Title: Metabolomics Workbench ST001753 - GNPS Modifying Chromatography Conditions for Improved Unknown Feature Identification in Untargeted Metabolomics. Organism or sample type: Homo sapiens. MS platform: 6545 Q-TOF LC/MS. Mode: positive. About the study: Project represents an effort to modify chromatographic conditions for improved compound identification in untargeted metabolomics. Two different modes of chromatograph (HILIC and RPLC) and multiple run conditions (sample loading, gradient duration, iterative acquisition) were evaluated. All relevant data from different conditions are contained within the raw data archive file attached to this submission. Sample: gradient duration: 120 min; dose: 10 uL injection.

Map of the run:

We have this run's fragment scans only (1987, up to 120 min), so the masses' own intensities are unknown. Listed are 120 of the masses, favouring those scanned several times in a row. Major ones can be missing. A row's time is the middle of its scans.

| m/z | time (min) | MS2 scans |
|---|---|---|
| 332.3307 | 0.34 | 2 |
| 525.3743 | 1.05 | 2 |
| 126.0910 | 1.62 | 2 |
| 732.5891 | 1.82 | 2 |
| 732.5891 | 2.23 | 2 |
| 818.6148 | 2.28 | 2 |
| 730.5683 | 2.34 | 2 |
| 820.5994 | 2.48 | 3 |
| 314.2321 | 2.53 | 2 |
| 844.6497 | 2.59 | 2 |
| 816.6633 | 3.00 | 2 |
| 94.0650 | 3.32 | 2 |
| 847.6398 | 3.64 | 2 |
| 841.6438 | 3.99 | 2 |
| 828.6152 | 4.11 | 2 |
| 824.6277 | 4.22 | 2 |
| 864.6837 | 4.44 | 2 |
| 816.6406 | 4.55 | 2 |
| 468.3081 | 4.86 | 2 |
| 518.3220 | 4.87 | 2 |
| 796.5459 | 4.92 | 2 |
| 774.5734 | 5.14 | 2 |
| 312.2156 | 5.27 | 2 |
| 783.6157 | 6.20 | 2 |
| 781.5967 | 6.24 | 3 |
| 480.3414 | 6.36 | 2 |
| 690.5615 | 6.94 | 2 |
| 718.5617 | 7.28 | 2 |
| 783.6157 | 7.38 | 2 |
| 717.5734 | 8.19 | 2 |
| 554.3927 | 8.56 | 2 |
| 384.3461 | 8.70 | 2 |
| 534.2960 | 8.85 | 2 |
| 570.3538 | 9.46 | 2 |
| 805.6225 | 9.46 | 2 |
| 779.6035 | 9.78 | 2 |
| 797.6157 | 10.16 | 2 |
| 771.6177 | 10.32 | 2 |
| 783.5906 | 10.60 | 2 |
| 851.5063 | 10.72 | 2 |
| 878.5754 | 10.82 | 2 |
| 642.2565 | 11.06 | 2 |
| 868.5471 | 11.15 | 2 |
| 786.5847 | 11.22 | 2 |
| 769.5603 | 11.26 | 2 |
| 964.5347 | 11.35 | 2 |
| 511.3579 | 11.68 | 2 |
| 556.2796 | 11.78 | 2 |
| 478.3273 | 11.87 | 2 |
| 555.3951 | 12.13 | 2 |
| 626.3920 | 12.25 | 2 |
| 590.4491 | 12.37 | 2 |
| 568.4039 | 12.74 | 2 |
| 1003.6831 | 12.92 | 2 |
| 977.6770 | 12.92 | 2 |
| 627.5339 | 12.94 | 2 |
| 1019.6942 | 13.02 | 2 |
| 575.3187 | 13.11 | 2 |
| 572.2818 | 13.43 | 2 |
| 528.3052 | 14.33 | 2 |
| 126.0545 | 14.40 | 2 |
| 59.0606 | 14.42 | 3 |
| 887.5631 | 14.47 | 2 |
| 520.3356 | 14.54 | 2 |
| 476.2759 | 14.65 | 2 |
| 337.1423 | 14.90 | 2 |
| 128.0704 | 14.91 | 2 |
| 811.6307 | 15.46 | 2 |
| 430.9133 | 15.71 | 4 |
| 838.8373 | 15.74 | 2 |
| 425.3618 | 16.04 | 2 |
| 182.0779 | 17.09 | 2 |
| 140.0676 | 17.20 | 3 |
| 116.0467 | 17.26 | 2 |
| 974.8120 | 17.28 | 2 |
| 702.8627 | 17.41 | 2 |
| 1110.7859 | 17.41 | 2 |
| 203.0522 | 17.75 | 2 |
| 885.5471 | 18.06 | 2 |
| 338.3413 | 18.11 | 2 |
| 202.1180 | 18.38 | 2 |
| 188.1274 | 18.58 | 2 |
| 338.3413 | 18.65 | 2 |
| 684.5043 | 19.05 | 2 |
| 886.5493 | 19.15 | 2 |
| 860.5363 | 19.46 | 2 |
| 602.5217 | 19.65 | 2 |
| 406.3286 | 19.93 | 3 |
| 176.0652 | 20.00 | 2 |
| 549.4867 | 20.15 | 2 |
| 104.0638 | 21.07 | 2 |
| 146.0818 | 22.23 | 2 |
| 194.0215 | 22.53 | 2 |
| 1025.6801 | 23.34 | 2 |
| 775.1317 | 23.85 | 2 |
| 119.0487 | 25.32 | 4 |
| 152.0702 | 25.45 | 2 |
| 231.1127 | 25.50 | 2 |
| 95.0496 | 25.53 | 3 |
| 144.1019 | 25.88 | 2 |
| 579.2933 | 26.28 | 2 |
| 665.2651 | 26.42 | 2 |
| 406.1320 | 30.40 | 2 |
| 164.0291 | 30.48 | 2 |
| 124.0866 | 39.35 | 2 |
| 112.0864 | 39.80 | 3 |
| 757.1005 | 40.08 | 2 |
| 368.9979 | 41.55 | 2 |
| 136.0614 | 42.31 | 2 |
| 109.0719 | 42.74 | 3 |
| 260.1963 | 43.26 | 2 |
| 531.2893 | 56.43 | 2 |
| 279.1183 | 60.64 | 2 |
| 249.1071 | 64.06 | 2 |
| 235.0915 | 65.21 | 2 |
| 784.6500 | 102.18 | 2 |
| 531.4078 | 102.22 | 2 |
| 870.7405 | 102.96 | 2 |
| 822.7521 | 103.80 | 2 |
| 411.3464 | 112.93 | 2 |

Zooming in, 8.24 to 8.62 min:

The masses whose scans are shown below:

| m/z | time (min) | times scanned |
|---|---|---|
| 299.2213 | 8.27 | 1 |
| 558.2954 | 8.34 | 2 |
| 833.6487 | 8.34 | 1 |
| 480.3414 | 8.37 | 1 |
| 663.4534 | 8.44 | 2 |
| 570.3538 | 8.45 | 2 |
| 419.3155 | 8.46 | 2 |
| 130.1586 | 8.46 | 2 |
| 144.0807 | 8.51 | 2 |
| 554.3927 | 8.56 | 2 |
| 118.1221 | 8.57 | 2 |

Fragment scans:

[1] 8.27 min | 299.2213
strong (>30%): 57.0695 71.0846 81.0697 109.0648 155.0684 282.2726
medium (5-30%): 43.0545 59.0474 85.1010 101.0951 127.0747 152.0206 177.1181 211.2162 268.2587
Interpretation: C17H31O4+; most likely C17H30O4 as [M+H]+. No structure assigned.
Peak formulas, by exact mass:
- 43.0545 C3H7+
- 57.0695 C4H9+
- 71.0846 C5H11+
- 81.0697 C6H9+
- 85.1010 C6H13+
- 101.0951 C6H13O+ loss of C11H18O3
- 109.0648 C7H9O+ loss of C10H22O3
- 127.0747 C7H11O2+ loss of C10H20O2
Structure candidates for C17H30O4 [M+H]+, most likely first:
- 2-(7-methyloctoxycarbonyl)cyclohexane-1-carboxylic acid, CC(C)CCCCCCOC(=O)C1CCCCC1C(=O)O (in silico), p=7%
- Mono-isononyl-cyclohexane-1,2-dicarboxylate, CCCCC(C)CCCOC(=O)C1CCCCC1C(=O)O, p=5%
- not listed, p=88%

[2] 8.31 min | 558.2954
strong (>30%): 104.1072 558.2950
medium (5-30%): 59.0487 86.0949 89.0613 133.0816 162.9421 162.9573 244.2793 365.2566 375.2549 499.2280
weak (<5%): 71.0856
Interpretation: Fragments with one fitting formula: 104.1072 C5H14NO+, 59.0487 C3H7O+. Possible markers: 104.1072 (choline). No formula scored well. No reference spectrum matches.

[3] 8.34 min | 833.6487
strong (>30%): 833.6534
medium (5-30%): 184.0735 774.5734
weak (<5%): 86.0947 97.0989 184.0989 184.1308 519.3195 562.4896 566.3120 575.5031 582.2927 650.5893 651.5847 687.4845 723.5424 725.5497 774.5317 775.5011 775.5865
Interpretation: Tentative composition C47H91N2NaO6P+.
Peak formulas, by exact mass:
- 184.1308 C8H19NNaO2+
- 519.3195 C28H49NaO5P+
- 650.5893 C44H76NO2+
- 774.5734 C44H82NNaO6P+ loss of C3H9N
- 775.5865 C44H83NNaO6P+•
- 833.6534 C47H91N2NaO6P+ (precursor)

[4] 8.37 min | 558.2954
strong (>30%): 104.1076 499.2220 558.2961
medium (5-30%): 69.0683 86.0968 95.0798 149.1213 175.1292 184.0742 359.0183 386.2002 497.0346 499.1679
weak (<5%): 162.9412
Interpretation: A weak lead: LPC 18:2, C26H50NO7P, [M+K]+.
Peak formulas, by exact mass:
- 86.0968 C5H12N+
- 104.1076 C5H14NO+
- 499.2220 C23H41KO7P+ loss of C3H9N
- 558.2961 C26H50KNO7P+ (precursor)

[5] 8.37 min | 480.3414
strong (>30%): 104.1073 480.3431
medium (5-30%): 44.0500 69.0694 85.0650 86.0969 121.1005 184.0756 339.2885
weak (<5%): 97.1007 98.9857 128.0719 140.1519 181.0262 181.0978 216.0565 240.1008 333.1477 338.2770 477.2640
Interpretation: Likely the lipid LPC O-16:1 (C24H50NO6P, [M+H]+).
Peak formulas, by exact mass:
- 44.0500 C2H6N+
- 69.0694 C5H9+
- 85.0650 C5H9O+
- 86.0969 C5H12N+
- 97.1007 C7H13+
- 104.1073 C5H14NO+
- 121.1005 C9H13+
- 181.0262 C5H10O5P+
- 181.0978 C7H18O3P+
- 339.2885 C21H39O3+
- 480.3431 C24H51NO6P+ (precursor)

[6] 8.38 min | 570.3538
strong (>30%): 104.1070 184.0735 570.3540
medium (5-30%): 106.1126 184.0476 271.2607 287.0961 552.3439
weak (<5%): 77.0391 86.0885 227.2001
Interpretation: LPC 22:5, C30H52NO7P, [M+H]+; lysophosphatidylcholine by its class-specific fragments.
Peak formulas, by exact mass:
- 77.0391 C6H5+
- 104.1070 C5H14NO+
- 184.0735 C5H15NO4P+
- 227.2001 C14H27O2+
- 552.3439 C30H51NO6P+ loss of H2O
- 570.3540 C30H53NO7P+ (precursor)

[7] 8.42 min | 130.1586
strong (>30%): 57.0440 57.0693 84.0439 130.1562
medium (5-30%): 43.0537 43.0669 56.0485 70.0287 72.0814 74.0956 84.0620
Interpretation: Ion formula C8H20N+; adduct and structure open. Class: Organonitrogen compounds.
Peak formulas, by exact mass:
- 43.0537 C3H7+ loss of C5H13N
- 57.0693 C4H9+ loss of C4H11N
- 72.0814 C4H10N+ loss of C4H10
- 74.0956 C4H12N+ loss of C4H8

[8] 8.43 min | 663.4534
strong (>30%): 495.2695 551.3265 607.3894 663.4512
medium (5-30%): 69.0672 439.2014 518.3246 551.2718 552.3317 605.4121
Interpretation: [M+H]+ of C42H63O4P, probably Tris(2,4-di-tert-butylphenyl)phosphate, CC(C)(C)c1ccc(OP(=O)(Oc2ccc(C(C)(C)C)cc2C(C)(C)C)Oc2ccc(C(C)(C)C)cc2C(C)(C)C)c(C(C)(C)C)c1. Class: Organic phosphoric acids and derivatives.
Peak formulas, by exact mass:
- 439.2014 C26H32O4P+
- 551.3265 C34H48O4P+ loss of C8H16
- 605.4121 C39H58O3P+ loss of C3H6O
- 607.3894 C38H56O4P+ loss of C4H8
- 663.4512 C42H64O4P+ (precursor)
Structure candidates for C42H63O4P [M+H]+, most likely first:
- Tris(2,4-di-tert-butylphenyl)phosphate, CC(C)(C)c1ccc(OP(=O)(Oc2ccc(C(C)(C)C)cc2C(C)(C)C)Oc2ccc(C(C)(C)C)cc2C(C)(C)C)c(C(C)(C)C)c1, p=75%
- not listed, p=25%

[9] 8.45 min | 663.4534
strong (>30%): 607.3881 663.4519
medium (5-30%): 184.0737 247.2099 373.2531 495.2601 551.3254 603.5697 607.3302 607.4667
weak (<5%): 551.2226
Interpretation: [M+H]+ of C42H63O4P, probably Tris(2,4-di-tert-butylphenyl)phosphate, CC(C)(C)c1ccc(OP(=O)(Oc2ccc(C(C)(C)C)cc2C(C)(C)C)Oc2ccc(C(C)(C)C)cc2C(C)(C)C)c(C(C)(C)C)c1. Class: Organic phosphoric acids and derivatives. A better scan would help confirm this.
Peak formulas, by exact mass:
- 373.2531 C27H33O+
- 551.3254 C34H48O4P+ loss of C8H16
- 607.3881 C38H56O4P+ loss of C4H8
- 663.4519 C42H64O4P+ (precursor)
Structure candidates for C42H63O4P [M+H]+, most likely first:
- Tris(2,4-di-tert-butylphenyl)phosphate, CC(C)(C)c1ccc(OP(=O)(Oc2ccc(C(C)(C)C)cc2C(C)(C)C)Oc2ccc(C(C)(C)C)cc2C(C)(C)C)c(C(C)(C)C)c1, p=73%
- not listed, p=27%

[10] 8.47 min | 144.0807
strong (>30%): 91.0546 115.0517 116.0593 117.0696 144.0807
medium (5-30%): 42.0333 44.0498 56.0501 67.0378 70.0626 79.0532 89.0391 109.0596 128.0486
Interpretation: Ion formula C10H10N+; adduct and structure open.
Peak formulas, by exact mass:
- 42.0333 C2H4N+ loss of C8H6
- 44.0498 C2H6N+ loss of C8H4
- 56.0501 C3H6N+ loss of C7H4
- 79.0532 C6H7+ loss of C4H3N
- 89.0391 C7H5+ loss of C3H5N
- 91.0546 C7H7+ loss of C3H3N
- 117.0696 C9H9+ loss of HCN
- 128.0486 C9H6N+ loss of CH4
- 144.0807 C10H10N+ (precursor)

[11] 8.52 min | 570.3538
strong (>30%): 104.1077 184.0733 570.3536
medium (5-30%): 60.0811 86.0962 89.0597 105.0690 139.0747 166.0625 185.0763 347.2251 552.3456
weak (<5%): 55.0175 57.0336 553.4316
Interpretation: lysophosphatidylcholine; LPC 22:5; C30H52NO7P; [M+H]+. The chain is known only by its carbons and double bonds.
Peak formulas, by exact mass:
- 55.0175 C3H3O+
- 57.0336 C3H5O+
- 60.0811 C3H10N+
- 86.0962 C5H12N+
- 104.1077 C5H14NO+
- 105.0690 C8H9+
- 139.0747 C8H11O2+
- 166.0625 C5H13NO3P+
- 184.0733 C5H15NO4P+
- 552.3456 C30H51NO6P+ loss of H2O
- 570.3536 C30H53NO7P+ (precursor)

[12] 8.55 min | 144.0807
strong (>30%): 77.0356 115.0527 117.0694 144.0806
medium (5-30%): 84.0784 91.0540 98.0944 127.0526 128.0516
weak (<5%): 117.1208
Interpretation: Ion formula C10H10N+; adduct and structure open. A better scan would help confirm this.

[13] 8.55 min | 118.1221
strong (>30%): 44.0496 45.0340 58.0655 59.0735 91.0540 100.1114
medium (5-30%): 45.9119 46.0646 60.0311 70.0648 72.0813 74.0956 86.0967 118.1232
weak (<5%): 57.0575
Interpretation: [M+H]+ of C6H15NO, probably N,N-Diethylethanolamine, CCN(CC)CCO. Class: Organonitrogen compounds.
Peak formulas, by exact mass:
- 44.0496 C2H6N+ loss of C4H10O
- 45.0340 C2H5O+ loss of C4H11N
- 46.0646 C2H8N+ loss of C4H8O
- 58.0655 C3H8N+ loss of C3H8O
- 70.0648 C4H8N+
- 72.0813 C4H10N+ loss of C2H6O
- 74.0956 C4H12N+ loss of C2H4O
- 86.0967 C5H12N+ loss of CH4O
- 100.1114 C6H14N+ loss of H2O
- 118.1232 C6H16NO+ (precursor)
Structure candidates for C6H15NO [M+H]+, most likely first:
- N,N-Diethylethanolamine, CCN(CC)CCO, p=77%
- not listed, p=23%

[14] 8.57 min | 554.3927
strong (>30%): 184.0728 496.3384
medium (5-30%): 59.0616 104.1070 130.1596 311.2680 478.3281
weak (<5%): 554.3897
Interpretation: Fragments with one fitting formula: 130.1596 C8H20N+, 104.1070 C5H14NO+. Possible markers: 104.1070 (choline). No formula scored well. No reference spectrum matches.

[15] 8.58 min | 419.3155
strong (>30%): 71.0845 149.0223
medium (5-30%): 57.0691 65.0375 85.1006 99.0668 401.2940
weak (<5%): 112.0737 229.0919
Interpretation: Fragments with one fitting formula: 85.1006 C6H13+, 71.0845 C5H11+, 57.0691 C4H9+. No formula scored well. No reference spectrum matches.

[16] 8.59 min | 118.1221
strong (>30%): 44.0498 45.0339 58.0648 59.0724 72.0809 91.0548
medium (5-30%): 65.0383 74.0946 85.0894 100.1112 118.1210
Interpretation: [M+H]+ of C6H15NO, probably N,N-Diethylethanolamine, CCN(CC)CCO. Class: Organonitrogen compounds.
Peak formulas, by exact mass:
- 44.0498 C2H6N+ loss of C4H10O
- 45.0339 C2H5O+ loss of C4H11N
- 58.0648 C3H8N+ loss of C3H8O
- 72.0809 C4H10N+ loss of C2H6O
- 100.1112 C6H14N+ loss of H2O
Structure candidates for C6H15NO [M+H]+, most likely first:
- N,N-Diethylethanolamine, CCN(CC)CCO, p=77%
- not listed, p=23%

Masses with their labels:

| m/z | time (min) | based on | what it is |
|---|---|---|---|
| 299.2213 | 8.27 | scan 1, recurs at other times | probably C17H30O4 [M+H]+ (perhaps background, or a peak's tail) |
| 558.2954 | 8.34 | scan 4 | tentatively LPC 18:2, C26H50NO7P [M+K]+ |
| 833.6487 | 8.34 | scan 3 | tentatively C47H91N2NaO6P+ |
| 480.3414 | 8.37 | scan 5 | likely LPC O-16:1, C24H50NO6P [M+H]+ |
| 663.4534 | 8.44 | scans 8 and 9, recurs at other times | likely Tris(2,4-di-tert-butylphenyl)phosphate, C42H63O4P [M+H]+, usually a lab contaminant (perhaps background, or a peak's tail) |
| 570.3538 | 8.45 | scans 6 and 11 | LPC 22:5, C30H52NO7P [M+H]+ |
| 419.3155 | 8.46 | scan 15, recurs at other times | unlabelled (perhaps background, or a peak's tail) |
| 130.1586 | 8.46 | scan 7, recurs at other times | C8H20N+ (perhaps background, or a peak's tail) |
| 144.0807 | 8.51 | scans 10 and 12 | C10H10N+ |
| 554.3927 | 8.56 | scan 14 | unlabelled |
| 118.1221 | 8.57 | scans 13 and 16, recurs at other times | likely N,N-Diethylethanolamine, C6H15NO [M+H]+, usually a lab contaminant (perhaps background, or a peak's tail) |